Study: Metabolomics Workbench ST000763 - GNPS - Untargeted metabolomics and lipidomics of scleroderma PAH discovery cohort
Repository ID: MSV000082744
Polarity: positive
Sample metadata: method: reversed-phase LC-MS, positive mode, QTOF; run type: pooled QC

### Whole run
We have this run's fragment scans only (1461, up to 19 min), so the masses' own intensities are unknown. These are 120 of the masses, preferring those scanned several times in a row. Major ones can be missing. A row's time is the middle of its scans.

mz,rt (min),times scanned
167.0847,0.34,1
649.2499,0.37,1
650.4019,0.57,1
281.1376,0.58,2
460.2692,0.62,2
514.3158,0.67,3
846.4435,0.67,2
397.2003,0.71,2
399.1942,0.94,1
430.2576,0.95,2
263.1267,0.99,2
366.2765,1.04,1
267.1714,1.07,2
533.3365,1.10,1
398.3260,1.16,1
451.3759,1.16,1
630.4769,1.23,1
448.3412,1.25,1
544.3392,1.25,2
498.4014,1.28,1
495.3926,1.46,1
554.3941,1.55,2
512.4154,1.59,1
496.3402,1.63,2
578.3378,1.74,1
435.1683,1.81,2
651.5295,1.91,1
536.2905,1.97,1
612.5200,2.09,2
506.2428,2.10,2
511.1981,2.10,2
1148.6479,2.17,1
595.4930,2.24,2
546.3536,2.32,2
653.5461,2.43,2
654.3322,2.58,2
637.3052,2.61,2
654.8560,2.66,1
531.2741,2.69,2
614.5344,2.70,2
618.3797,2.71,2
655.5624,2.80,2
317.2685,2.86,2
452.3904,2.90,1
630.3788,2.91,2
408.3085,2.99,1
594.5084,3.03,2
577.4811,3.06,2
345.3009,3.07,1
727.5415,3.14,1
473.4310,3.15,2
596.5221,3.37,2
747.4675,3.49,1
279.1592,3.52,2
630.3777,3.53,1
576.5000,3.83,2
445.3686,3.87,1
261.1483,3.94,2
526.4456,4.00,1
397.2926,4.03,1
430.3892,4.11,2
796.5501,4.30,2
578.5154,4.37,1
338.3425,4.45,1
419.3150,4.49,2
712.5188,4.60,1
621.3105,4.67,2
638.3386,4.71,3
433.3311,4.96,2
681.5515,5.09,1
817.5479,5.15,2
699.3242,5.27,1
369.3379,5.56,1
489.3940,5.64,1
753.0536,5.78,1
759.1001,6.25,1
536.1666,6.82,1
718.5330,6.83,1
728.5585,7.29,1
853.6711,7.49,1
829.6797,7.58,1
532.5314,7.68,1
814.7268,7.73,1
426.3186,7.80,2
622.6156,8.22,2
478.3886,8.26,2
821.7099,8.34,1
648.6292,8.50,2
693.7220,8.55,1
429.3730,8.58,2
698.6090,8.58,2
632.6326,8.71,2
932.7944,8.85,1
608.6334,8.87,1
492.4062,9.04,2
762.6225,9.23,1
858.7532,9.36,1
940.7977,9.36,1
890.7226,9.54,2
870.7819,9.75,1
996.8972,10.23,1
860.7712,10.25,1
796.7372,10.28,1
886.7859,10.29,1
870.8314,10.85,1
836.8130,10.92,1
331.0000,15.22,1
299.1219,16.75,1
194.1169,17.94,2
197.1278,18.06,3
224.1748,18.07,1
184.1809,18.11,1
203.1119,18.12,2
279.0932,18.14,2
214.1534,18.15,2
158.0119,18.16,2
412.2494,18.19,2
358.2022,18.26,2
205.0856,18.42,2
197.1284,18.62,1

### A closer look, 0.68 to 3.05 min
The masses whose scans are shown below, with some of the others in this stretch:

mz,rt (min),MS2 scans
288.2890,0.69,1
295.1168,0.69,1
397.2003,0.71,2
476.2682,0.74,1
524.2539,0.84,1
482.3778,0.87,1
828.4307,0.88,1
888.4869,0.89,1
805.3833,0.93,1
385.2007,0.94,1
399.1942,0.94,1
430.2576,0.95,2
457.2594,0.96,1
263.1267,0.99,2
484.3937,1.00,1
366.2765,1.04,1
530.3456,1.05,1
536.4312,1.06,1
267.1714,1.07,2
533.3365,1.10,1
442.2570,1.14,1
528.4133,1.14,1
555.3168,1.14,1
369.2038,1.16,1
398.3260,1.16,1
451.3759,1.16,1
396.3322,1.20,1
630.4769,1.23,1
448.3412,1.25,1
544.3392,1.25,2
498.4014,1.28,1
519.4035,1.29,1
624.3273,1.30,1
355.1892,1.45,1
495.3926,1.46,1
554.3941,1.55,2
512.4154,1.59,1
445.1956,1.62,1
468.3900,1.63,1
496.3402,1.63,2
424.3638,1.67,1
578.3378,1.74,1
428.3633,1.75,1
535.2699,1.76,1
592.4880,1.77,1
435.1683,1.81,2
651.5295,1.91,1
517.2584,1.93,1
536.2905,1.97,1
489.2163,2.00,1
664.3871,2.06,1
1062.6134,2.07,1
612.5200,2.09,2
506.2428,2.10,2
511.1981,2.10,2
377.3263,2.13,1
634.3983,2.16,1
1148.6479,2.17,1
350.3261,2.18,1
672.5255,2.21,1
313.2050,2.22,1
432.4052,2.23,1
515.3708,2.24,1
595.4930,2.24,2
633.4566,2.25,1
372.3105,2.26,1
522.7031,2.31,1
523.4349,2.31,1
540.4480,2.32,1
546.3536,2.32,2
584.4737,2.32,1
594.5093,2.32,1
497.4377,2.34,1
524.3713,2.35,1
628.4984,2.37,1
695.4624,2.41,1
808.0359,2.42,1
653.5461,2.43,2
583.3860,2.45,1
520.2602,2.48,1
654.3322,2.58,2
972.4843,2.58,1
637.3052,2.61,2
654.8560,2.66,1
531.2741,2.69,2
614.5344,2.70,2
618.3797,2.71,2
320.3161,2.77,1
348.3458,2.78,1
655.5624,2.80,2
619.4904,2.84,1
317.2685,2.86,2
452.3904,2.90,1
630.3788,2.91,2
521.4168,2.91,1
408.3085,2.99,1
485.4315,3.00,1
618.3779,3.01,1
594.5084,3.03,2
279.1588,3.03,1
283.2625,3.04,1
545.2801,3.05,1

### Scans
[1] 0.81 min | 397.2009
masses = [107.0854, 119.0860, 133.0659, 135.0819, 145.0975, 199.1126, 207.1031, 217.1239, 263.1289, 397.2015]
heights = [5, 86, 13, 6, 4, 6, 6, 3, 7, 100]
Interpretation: Ion formula C24H29O5+; adduct and structure open.
Peak assignments:
  107.0854: C8H11+
  119.0860: C9H11+
  133.0659: C9H9O+
  199.1126: C14H15O+
  207.1031: C12H15O3+
  263.1289: C15H19O4+
  397.2015: C24H29O5+ precursor
Ranked candidates for C24H30O6 [M+H-H2O]+:
  Dimethyldibenzylidene sorbitol, Cc1ccc(C2OC3COC(c4ccc(C)c(C)c4)OC3C(C(O)CO)O2)cc1C, p=0.21
  Cc1ccc(C)c(C2OC3COC(c4cc(C)ccc4C)OC3C(C(O)CO)O2)c1, p=0.04
  none of these, p=0.75

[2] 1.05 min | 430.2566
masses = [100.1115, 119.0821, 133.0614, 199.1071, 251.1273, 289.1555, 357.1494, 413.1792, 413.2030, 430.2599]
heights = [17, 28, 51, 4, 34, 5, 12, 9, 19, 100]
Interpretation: Low-mass fragments fit 100.1115 C6H14N+. Candidate ion formulas, none certain: C20H36N3O7+, score 0.10.

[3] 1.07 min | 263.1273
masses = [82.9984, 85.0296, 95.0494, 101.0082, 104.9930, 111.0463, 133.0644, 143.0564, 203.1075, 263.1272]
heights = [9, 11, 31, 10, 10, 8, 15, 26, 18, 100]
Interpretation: Ion formula C15H19O4+; adduct and structure open. This scan alone may not settle the call.

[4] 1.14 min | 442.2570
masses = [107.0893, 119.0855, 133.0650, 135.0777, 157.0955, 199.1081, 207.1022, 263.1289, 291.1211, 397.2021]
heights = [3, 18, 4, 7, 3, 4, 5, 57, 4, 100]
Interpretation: Mass differences fit C2H7N to 397.2021. Low-mass fragments fit 119.0855 C9H11+.

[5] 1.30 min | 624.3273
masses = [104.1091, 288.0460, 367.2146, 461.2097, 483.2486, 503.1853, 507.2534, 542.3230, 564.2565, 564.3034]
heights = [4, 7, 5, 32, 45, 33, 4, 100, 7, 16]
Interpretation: A weak lead: PC 22:4;O, C30H52NO9P, [M+Na]+.
Peak assignments:
  367.2146: C20H31O6+
  461.2097: C23H35NaO6P+
  483.2486: C23H41NaO7P+

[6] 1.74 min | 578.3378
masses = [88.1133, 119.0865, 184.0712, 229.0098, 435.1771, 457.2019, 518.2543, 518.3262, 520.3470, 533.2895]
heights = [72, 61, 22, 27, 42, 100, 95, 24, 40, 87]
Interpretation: Low-mass fragments fit 119.0865 C9H11+, 88.1133 C5H14N+.

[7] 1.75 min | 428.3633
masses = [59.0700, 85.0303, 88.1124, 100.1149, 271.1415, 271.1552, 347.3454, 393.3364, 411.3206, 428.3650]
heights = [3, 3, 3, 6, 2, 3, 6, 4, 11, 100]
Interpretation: Low-mass fragments fit 88.1124 C5H14N+.

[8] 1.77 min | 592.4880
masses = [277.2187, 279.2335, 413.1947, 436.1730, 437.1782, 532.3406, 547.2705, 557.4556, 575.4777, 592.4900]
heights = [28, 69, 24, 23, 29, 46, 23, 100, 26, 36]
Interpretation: Not annotated.

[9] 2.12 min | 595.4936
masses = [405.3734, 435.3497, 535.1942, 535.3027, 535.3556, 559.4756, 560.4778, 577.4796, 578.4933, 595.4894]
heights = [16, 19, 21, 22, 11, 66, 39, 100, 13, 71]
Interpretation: Best ion formula, uncertain: C36H67O6+. This scan alone may not settle the call.

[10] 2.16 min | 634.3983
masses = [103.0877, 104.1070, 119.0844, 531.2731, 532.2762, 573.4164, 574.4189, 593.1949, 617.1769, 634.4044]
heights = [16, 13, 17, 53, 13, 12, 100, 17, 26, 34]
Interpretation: Low-mass fragments fit 104.1070 C5H14NO+, 103.0877 C4H11N2O+.

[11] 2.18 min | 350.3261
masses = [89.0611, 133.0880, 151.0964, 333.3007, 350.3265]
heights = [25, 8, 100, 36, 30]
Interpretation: Tentatively 2-[2-(2-tridecoxyethoxy)ethoxy]ethanol, CCCCCCCCCCCCCOCCOCCOCCO or a related isomer (C19H40O4, [M+NH4]+).
Peak assignments:
  151.0964: C6H15O4+
  333.3007: C19H41O4+ (NH3 lost)
  350.3265: C19H44NO4+ precursor

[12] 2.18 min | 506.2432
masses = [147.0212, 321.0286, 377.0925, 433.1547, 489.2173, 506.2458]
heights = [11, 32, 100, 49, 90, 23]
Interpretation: Likely formula C23H38O7P2 ([M+NH4]+, ion C23H42NO7P2+).
Peak assignments:
  147.0212: C5H8O3P+
  321.0286: C11H15O7P2+
  377.0925: C15H23O7P2+
  433.1547: C19H31O7P2+ (C4H11N lost)
  489.2173: C23H39O7P2+ (NH3 lost)
  506.2458: C23H42NO7P2+ precursor
Ranked candidates for C23H38O7P2 [M+NH4]+:
  CC(C)(C)c1cc(C(C)(C)C)c(OP2OCC3(CO2)COP(=O)(O)OC3)c(C(C)(C)C)c1 (in silico), p=0.18
  none of these, p=0.82

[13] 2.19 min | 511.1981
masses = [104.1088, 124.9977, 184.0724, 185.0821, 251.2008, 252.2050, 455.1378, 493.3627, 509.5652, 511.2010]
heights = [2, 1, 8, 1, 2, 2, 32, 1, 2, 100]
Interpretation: Comes out with scan 12, and together they fit one molecule, C23H38O7P2, as [M+NH4]+ there and [M+Na]+ here. The ion is then C23H38NaO7P2+.
Peak assignments:
  251.2008: C16H27O2+
  455.1378: C19H30NaO7P2+ (C4H8 lost)
  511.2010: C23H38NaO7P2+ precursor

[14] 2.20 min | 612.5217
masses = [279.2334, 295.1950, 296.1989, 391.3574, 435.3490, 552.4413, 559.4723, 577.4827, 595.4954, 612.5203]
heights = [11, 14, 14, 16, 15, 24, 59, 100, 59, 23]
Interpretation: Likely formula C36H66O6 ([M+NH4]+, ion C36H70NO6+).
Peak assignments:
  279.2334: C18H31O2+
  296.1989: C17H28O4+•
  391.3574: C26H47O2+
  552.4413: C33H60O6+•
  559.4723: C36H63O4+ (2 H2O + NH3 lost)
  577.4827: C36H65O5+ (H2O + NH3 lost)
  595.4954: C36H67O6+ (NH3 lost)
  612.5203: C36H70NO6+ precursor

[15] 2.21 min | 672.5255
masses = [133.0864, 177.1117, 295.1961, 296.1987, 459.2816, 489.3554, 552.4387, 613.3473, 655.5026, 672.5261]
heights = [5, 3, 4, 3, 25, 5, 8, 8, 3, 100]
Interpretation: Likely formula C34H70O11 ([M+NH4]+, ion C34H74NO11+).
Peak assignments:
  133.0864: C6H13O3+
  177.1117: C8H17O4+
  296.1987: C17H28O4+•
  459.2816: C20H43O11+
  552.4387: C33H60O6+•
  655.5026: C34H71O11+ (NH3 lost)
  672.5261: C34H74NO11+ precursor
Ranked candidates for C34H70O11 [M+NH4]+:
  CCCCCCCCCCCCCCOCCOCCOCCOCCOCCOCCOCCOCCOCCOCCO, p=0.35
  CCCCCCCCCCCCC(C)OCCOCCOCCOCCOCCOCCOCCOCCOCCOCCO (in silico), p=0.05
  none of these, p=0.60

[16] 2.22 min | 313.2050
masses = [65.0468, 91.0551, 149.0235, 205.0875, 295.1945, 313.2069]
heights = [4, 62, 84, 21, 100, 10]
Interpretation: Mass differences fit H2O to 295.1945. Low-mass fragments fit 91.0551 C7H7+.

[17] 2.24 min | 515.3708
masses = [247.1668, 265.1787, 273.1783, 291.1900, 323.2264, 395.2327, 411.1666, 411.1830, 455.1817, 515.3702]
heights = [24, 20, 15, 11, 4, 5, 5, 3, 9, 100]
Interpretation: Best ion formula, uncertain: C30H52NaO5+. This scan alone may not settle the call.

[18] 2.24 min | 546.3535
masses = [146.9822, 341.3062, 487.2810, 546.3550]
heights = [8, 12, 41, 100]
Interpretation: Likely the lipid LPC 18:0 (C26H54NO7P, [M+Na]+).
Peak assignments:
  146.9822: C2H5NaO4P+
  341.3062: C21H41O3+
  487.2810: C23H45NaO7P+ (C3H9N lost)
  546.3550: C26H54NNaO7P+ precursor

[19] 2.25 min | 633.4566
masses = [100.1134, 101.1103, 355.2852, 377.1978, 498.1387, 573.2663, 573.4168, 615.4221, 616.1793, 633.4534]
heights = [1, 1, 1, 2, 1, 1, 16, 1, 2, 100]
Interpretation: Best ion formula, uncertain: C32H66NaO10+. Another ion of the same compound would help confirm this.

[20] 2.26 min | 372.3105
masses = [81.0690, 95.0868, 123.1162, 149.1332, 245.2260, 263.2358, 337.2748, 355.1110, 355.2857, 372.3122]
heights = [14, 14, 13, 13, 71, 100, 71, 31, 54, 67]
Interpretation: Best ion formula, uncertain: C21H42NO4+. This scan alone may not settle the call.
Peak assignments:
  149.1332: C11H17+
  245.2260: C18H29+
  337.2748: C21H37O3+ (H2O + NH3 lost)
  355.2857: C21H39O4+ (NH3 lost)
  372.3122: C21H42NO4+ precursor

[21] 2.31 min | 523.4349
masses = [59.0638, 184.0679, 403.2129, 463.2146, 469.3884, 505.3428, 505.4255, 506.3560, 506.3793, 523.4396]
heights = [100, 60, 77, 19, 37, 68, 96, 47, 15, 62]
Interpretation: Best ion formula, uncertain: C32H59O5+. This scan alone may not settle the call.

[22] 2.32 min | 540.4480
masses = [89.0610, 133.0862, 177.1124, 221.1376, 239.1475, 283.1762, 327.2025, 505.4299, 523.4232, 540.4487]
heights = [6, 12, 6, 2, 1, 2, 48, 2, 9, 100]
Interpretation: Likely formula C28H58O8 ([M+NH4]+, ion C28H62NO8+).
Peak assignments:
  283.1762: C12H27O7+
  327.2025: C14H31O8+
  523.4232: C28H59O8+ (NH3 lost)
  540.4487: C28H62NO8+ precursor
Ranked candidates for C28H58O8 [M+NH4]+:
  CCCCCCCCCCCCCCOCCOCCOCCOCCOCCOCCOCCO, p=0.26
  CCCCCCCCCCCCC(C)OCCOCCOCCOCCOCCOCCOCCO (in silico), p=0.06
  none of these, p=0.68

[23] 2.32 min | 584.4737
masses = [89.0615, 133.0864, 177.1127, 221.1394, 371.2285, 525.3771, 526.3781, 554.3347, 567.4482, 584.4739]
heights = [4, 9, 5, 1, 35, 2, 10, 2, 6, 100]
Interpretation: Tentatively CCCCCCCCCCCCCCOCCOCCOCCOCCOCCOCCOCCOCCO or a related isomer (C30H62O9, [M+NH4]+).
Peak assignments:
  133.0864: C6H13O3+
  177.1127: C8H17O4+
  221.1394: C10H21O5+
  371.2285: C16H35O9+
  567.4482: C30H63O9+ (NH3 lost)
  584.4739: C30H66NO9+ precursor
Ranked candidates for C30H62O9 [M+NH4]+:
  CCCCCCCCCCCCCCOCCOCCOCCOCCOCCOCCOCCOCCO, p=0.39
  CCCCCCCCCCCCC(C)OCCOCCOCCOCCOCCOCCOCCOCCO (in silico), p=0.05
  none of these, p=0.56

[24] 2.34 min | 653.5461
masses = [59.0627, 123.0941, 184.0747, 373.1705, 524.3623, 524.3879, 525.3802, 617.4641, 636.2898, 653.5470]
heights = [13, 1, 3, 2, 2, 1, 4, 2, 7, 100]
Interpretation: Best ion formula, uncertain: C38H73N2O6+. Another ion of the same compound would help confirm this.

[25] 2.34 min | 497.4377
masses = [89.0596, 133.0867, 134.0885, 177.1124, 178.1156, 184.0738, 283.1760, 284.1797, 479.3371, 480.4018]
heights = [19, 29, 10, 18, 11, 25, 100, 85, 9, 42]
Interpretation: Low-mass fragments fit 133.0867 C6H13O3+, 89.0596 C4H9O2+.

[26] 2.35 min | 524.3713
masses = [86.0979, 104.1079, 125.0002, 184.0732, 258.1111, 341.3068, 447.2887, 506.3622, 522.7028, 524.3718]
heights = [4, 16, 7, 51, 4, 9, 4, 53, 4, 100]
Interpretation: Appears at about the same time as scan 18, and together they fit one molecule, C26H54NO7P, as [M+Na]+ there and [M+H]+ here. [M+H]+ of LPC 18:0, C26H54NO7P (rule-based lipid annotation).
Peak assignments:
  104.1079: C5H14NO+
  125.0002: C2H6O4P+
  184.0732: C5H15NO4P+
  258.1111: C8H21NO6P+
  341.3068: C21H41O3+
  447.2887: C23H44O6P+
  506.3622: C26H53NO6P+ (H2O lost)
  524.3718: C26H55NO7P+ precursor

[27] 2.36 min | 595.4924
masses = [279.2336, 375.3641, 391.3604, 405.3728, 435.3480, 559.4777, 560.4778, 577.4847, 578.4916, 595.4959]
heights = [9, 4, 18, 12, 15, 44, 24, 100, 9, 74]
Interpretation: Likely formula C36H66O6 ([M+H]+, ion C36H67O6+).
Peak assignments:
  279.2336: C18H31O2+
  375.3641: C26H47O+
  391.3604: C26H47O2+
  405.3728: C27H49O2+
  435.3480: C27H47O4+
  577.4847: C36H65O5+ (H2O lost)
  595.4959: C36H67O6+ precursor

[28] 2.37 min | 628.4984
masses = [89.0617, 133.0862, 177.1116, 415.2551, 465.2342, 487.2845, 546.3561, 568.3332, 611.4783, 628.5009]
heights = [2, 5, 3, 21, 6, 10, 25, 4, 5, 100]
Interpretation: Likely formula C32H66O10 ([M+NH4]+, ion C32H70NO10+).

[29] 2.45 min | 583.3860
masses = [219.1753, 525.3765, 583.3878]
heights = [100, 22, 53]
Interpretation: Best ion formula, uncertain: C33H51N4O5+.
Peak assignments:
  219.1753: C15H23O+
  583.3878: C33H51N4O5+ precursor
Ranked candidates for C33H47N3O5 [M+NH4]+:
  CC(C)(C)c1cc(Cn2c(=O)[nH]c(=O)n(Cc3cc(C(C)(C)C)c(O)c(C(C)(C)C)c3)c2=O)cc(C(C)(C)C)c1O, p=0.46
  none of these, p=0.54

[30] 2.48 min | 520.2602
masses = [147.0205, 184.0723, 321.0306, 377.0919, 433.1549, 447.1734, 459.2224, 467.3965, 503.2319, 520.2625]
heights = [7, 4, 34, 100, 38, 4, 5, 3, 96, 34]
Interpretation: No annotation.

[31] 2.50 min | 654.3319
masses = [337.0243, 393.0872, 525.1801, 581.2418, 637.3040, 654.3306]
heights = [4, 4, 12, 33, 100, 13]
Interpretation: [M+NH4]+ of C33H50O8P2; best candidate, uncertain: CC(C)(C)c1ccc(OP2(=O)OCC3(CO2)COP(=O)(Oc2ccc(C(C)(C)C)cc2C(C)(C)C)OC3)c(C(C)(C)C)c1.
Peak assignments:
  393.0872: C15H23O8P2+
  525.1801: C25H35O8P2+
  581.2418: C29H43O8P2+ (C4H11N lost)
  637.3040: C33H51O8P2+ (NH3 lost)
  654.3306: C33H54NO8P2+ precursor
Ranked candidates for C33H50O8P2 [M+NH4]+:
  CC(C)(C)c1ccc(OP2(=O)OCC3(CO2)COP(=O)(Oc2ccc(C(C)(C)C)cc2C(C)(C)C)OC3)c(C(C)(C)C)c1, p=0.63
  none of these, p=0.37

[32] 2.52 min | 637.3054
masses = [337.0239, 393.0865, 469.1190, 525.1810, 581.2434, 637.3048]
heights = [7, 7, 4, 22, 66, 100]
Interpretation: Appears at about the same time as scan 31, and the two masses fit one molecule, C33H50O8P2, as [M+NH4]+ there and [M+H]+ here. So this ion is probably C33H51O8P2+.
Peak assignments:
  337.0239: C11H15O8P2+
  393.0865: C15H23O8P2+
  469.1190: C21H27O8P2+
  525.1810: C25H35O8P2+
  581.2434: C29H43O8P2+ (C4H8 lost)
  637.3048: C33H51O8P2+ precursor

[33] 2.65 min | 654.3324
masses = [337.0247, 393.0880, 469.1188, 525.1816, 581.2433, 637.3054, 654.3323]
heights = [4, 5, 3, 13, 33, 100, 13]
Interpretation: [M+NH4]+ of C33H50O8P2; best candidate, uncertain: CC(C)(C)c1ccc(OP2(=O)OCC3(CO2)COP(=O)(Oc2ccc(C(C)(C)C)cc2C(C)(C)C)OC3)c(C(C)(C)C)c1.
Peak assignments:
  393.0880: C15H23O8P2+
  525.1816: C25H35O8P2+
  581.2433: C29H43O8P2+ (C4H11N lost)
  637.3054: C33H51O8P2+ (NH3 lost)
  654.3323: C33H54NO8P2+ precursor
Ranked candidates for C33H50O8P2 [M+NH4]+:
  CC(C)(C)c1ccc(OP2(=O)OCC3(CO2)COP(=O)(Oc2ccc(C(C)(C)C)cc2C(C)(C)C)OC3)c(C(C)(C)C)c1, p=0.63
  none of these, p=0.37

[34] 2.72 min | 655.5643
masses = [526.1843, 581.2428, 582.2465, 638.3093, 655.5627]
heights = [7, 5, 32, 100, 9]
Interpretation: Best ion formula, uncertain: C38H75N2O6+. Another ion of the same compound would help confirm this. Some main peaks are unassigned, so the spectrum may be mixed.

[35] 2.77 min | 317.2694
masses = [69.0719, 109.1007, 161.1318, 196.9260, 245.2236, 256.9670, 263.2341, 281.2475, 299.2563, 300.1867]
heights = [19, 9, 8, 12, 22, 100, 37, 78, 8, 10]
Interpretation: Ion formula C18H37O4+; adduct and structure open. Some main peaks are unassigned, so the spectrum may be mixed.

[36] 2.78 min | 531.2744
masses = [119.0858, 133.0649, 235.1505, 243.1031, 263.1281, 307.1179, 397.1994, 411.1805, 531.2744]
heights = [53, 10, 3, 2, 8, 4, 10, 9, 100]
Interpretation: Low-mass fragments fit 119.0858 C9H11+. Candidate ion formulas, none certain: C28H44NaO6S+, score 0.10.

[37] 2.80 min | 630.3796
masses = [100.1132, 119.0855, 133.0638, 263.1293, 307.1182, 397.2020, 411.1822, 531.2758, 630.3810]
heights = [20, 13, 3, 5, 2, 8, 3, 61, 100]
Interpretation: Low-mass fragments fit 119.0855 C9H11+, 100.1132 C6H14N+. Candidate ion formulas, none certain: C39H52NO6+, score 0.44.

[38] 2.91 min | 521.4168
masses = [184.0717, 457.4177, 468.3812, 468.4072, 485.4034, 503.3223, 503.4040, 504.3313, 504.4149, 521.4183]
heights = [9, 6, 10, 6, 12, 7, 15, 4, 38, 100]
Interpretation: Unassigned.

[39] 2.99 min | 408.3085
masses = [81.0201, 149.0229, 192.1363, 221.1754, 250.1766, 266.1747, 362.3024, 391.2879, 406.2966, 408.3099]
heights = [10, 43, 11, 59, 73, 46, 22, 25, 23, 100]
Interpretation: Best ion formula, uncertain: C24H42NO4+. This scan alone may not settle the call.
Peak assignments:
  149.0229: C8H5O3+
  221.1754: C11H25O4+
  266.1747: C15H24NO3+
  391.2879: C24H39O4+ (NH3 lost)
  408.3099: C24H42NO4+ precursor

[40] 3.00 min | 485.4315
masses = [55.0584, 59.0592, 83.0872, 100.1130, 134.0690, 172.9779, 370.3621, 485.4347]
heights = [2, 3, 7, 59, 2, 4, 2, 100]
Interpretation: Best ion formula, uncertain: C28H57N2O4+.
Peak assignments:
  100.1130: C6H14N+
  485.4347: C28H57N2O4+ precursor

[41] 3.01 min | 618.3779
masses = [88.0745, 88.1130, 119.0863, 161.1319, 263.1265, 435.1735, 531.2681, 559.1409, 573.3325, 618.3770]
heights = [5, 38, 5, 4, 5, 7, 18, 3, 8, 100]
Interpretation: Low-mass fragments fit 119.0863 C9H11+, 88.1130 C5H14N+.

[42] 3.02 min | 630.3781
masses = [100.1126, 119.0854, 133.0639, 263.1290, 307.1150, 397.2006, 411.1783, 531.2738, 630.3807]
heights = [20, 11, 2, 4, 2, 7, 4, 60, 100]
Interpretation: Low-mass fragments fit 119.0854 C9H11+, 100.1126 C6H14N+. Candidate ion formulas, none certain: C32H57NO9P+, score 0.47.

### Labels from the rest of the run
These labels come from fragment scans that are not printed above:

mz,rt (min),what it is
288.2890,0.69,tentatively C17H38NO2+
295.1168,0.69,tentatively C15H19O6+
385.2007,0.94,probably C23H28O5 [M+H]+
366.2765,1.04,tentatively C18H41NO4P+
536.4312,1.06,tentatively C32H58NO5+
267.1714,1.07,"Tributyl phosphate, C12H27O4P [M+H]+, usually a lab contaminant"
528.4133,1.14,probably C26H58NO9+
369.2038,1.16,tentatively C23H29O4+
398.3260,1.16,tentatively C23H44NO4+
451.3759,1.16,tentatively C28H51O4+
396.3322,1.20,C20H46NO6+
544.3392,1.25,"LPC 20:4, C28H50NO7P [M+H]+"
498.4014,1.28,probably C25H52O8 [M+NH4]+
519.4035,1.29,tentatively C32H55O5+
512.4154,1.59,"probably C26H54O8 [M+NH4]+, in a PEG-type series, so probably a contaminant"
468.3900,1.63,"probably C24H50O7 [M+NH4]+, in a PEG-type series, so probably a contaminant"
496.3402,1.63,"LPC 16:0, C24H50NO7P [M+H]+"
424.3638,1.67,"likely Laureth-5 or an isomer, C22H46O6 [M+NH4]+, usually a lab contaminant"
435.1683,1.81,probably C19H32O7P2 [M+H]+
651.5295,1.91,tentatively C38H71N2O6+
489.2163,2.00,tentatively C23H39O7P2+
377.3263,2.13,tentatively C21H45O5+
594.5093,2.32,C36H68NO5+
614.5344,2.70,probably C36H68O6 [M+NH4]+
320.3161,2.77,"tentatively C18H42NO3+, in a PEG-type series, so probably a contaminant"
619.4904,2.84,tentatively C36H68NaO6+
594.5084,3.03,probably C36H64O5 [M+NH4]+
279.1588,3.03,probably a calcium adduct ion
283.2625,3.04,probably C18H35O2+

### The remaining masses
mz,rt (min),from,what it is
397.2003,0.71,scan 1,C24H29O5+
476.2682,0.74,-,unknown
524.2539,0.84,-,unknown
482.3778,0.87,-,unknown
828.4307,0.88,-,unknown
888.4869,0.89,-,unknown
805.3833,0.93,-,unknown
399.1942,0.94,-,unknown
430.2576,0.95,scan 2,unknown
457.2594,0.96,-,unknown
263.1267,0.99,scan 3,probably C15H19O4+
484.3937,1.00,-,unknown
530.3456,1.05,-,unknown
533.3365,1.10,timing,"probably [2M+H]+ of the molecule that gives 267.1714 (Tributyl phosphate), usually a lab contaminant"
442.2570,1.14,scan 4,unknown
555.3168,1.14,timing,"probably [2M+Na]+ of the molecule that gives 267.1714 (Tributyl phosphate), usually a lab contaminant"
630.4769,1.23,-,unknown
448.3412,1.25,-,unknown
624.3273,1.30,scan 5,"tentatively PC 22:4;O, C30H52NO9P [M+Na]+"
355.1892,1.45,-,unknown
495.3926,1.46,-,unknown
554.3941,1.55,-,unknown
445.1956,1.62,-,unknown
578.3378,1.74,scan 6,unknown
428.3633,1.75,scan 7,unknown
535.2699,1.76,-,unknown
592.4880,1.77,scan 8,unknown
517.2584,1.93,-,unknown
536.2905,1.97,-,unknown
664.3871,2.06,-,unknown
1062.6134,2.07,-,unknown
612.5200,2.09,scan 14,probably C36H66O6 [M+NH4]+
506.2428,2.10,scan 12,probably C23H38O7P2 [M+NH4]+
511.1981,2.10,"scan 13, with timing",probably [M+Na]+ of the molecule that gives 506.2428 (C23H38O7P2)
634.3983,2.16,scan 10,unknown
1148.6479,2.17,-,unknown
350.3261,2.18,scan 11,"tentatively 2-[2-(2-tridecoxyethoxy)ethoxy]ethanol or an isomer, C19H40O4 [M+NH4]+, usually a lab contaminant"
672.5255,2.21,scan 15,"probably C34H70O11 [M+NH4]+, in a PEG-type series, so probably a contaminant"
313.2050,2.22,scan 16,unknown
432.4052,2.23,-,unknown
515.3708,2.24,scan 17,tentatively C30H52NaO5+
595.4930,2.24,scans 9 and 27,probably C36H66O6 [M+H]+
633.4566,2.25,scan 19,tentatively C32H66NaO10+
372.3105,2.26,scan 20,tentatively C21H42NO4+
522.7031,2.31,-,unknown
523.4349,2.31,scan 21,tentatively C32H59O5+
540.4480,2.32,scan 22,"probably C28H58O8 [M+NH4]+, in a PEG-type series, so probably a contaminant"
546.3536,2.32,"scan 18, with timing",probably [M+Na]+ of the molecule that gives 524.3713 (LPC 18:0)
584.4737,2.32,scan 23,"tentatively CCCCCCCCCCCCCCOCCOCCOCCOCCOCCOCCOCCOCCO or an isomer, C30H62O9 [M+NH4]+, usually a lab contaminant"
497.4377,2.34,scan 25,unknown
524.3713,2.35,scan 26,"LPC 18:0, C26H54NO7P [M+H]+"
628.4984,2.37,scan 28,"probably C32H66O10 [M+NH4]+, in a PEG-type series, so probably a contaminant"
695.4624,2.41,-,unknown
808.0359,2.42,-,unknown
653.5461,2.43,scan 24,tentatively C38H73N2O6+
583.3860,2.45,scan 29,tentatively C33H51N4O5+
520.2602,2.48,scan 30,unknown
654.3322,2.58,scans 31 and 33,"tentatively CC(C)(C)c1ccc(OP2(=O)OCC3(CO2)COP(=O)(Oc2ccc(C(C)(C)C)cc2C(C)(C)C)OC3)c(C(C)(C)C)c1, C33H50O8P2 [M+NH4]+, usually a lab contaminant"
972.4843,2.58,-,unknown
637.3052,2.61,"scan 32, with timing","probably [M+H]+ of the molecule that gives 654.3322 (C33H50O8P2), usually a lab contaminant"
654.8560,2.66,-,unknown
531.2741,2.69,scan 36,unknown
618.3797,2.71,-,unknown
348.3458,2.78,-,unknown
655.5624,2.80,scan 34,tentatively C38H75N2O6+ (the spectrum may be mixed)
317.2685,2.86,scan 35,probably C18H37O4+ (the spectrum may be mixed)
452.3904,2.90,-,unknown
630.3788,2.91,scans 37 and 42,unknown
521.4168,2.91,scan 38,unknown
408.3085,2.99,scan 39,tentatively C24H42NO4+
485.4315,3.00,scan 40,tentatively C28H57N2O4+
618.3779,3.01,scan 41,unknown
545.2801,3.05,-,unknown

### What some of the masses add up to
- At 1.07 min, 3 masses probably come from one molecule, Tributyl phosphate (C12H27O4P), usually a lab contaminant: 267.1714 [M+H]+, 533.3365 [2M+H]+ and 555.3168 [2M+Na]+.
- At 2.10 min, 2 masses probably come from one molecule, C23H38O7P2: 506.2428 [M+NH4]+ and 511.1981 [M+Na]+.
- At 2.35 min, 2 masses probably come from one molecule, LPC 18:0 (C26H54NO7P): 524.3713 [M+H]+ and 546.3536 [M+Na]+.
- At 2.58 min, 2 masses probably come from one molecule, tentatively CC(C)(C)c1ccc(OP2(=O)OCC3(CO2)COP(=O)(Oc2ccc(C(C)(C)C)cc2C(C)(C)C)OC3)c(C(C)(C)C)c1 (C33H50O8P2), usually a lab contaminant: 654.3322 [M+NH4]+ and 637.3052 [M+H]+.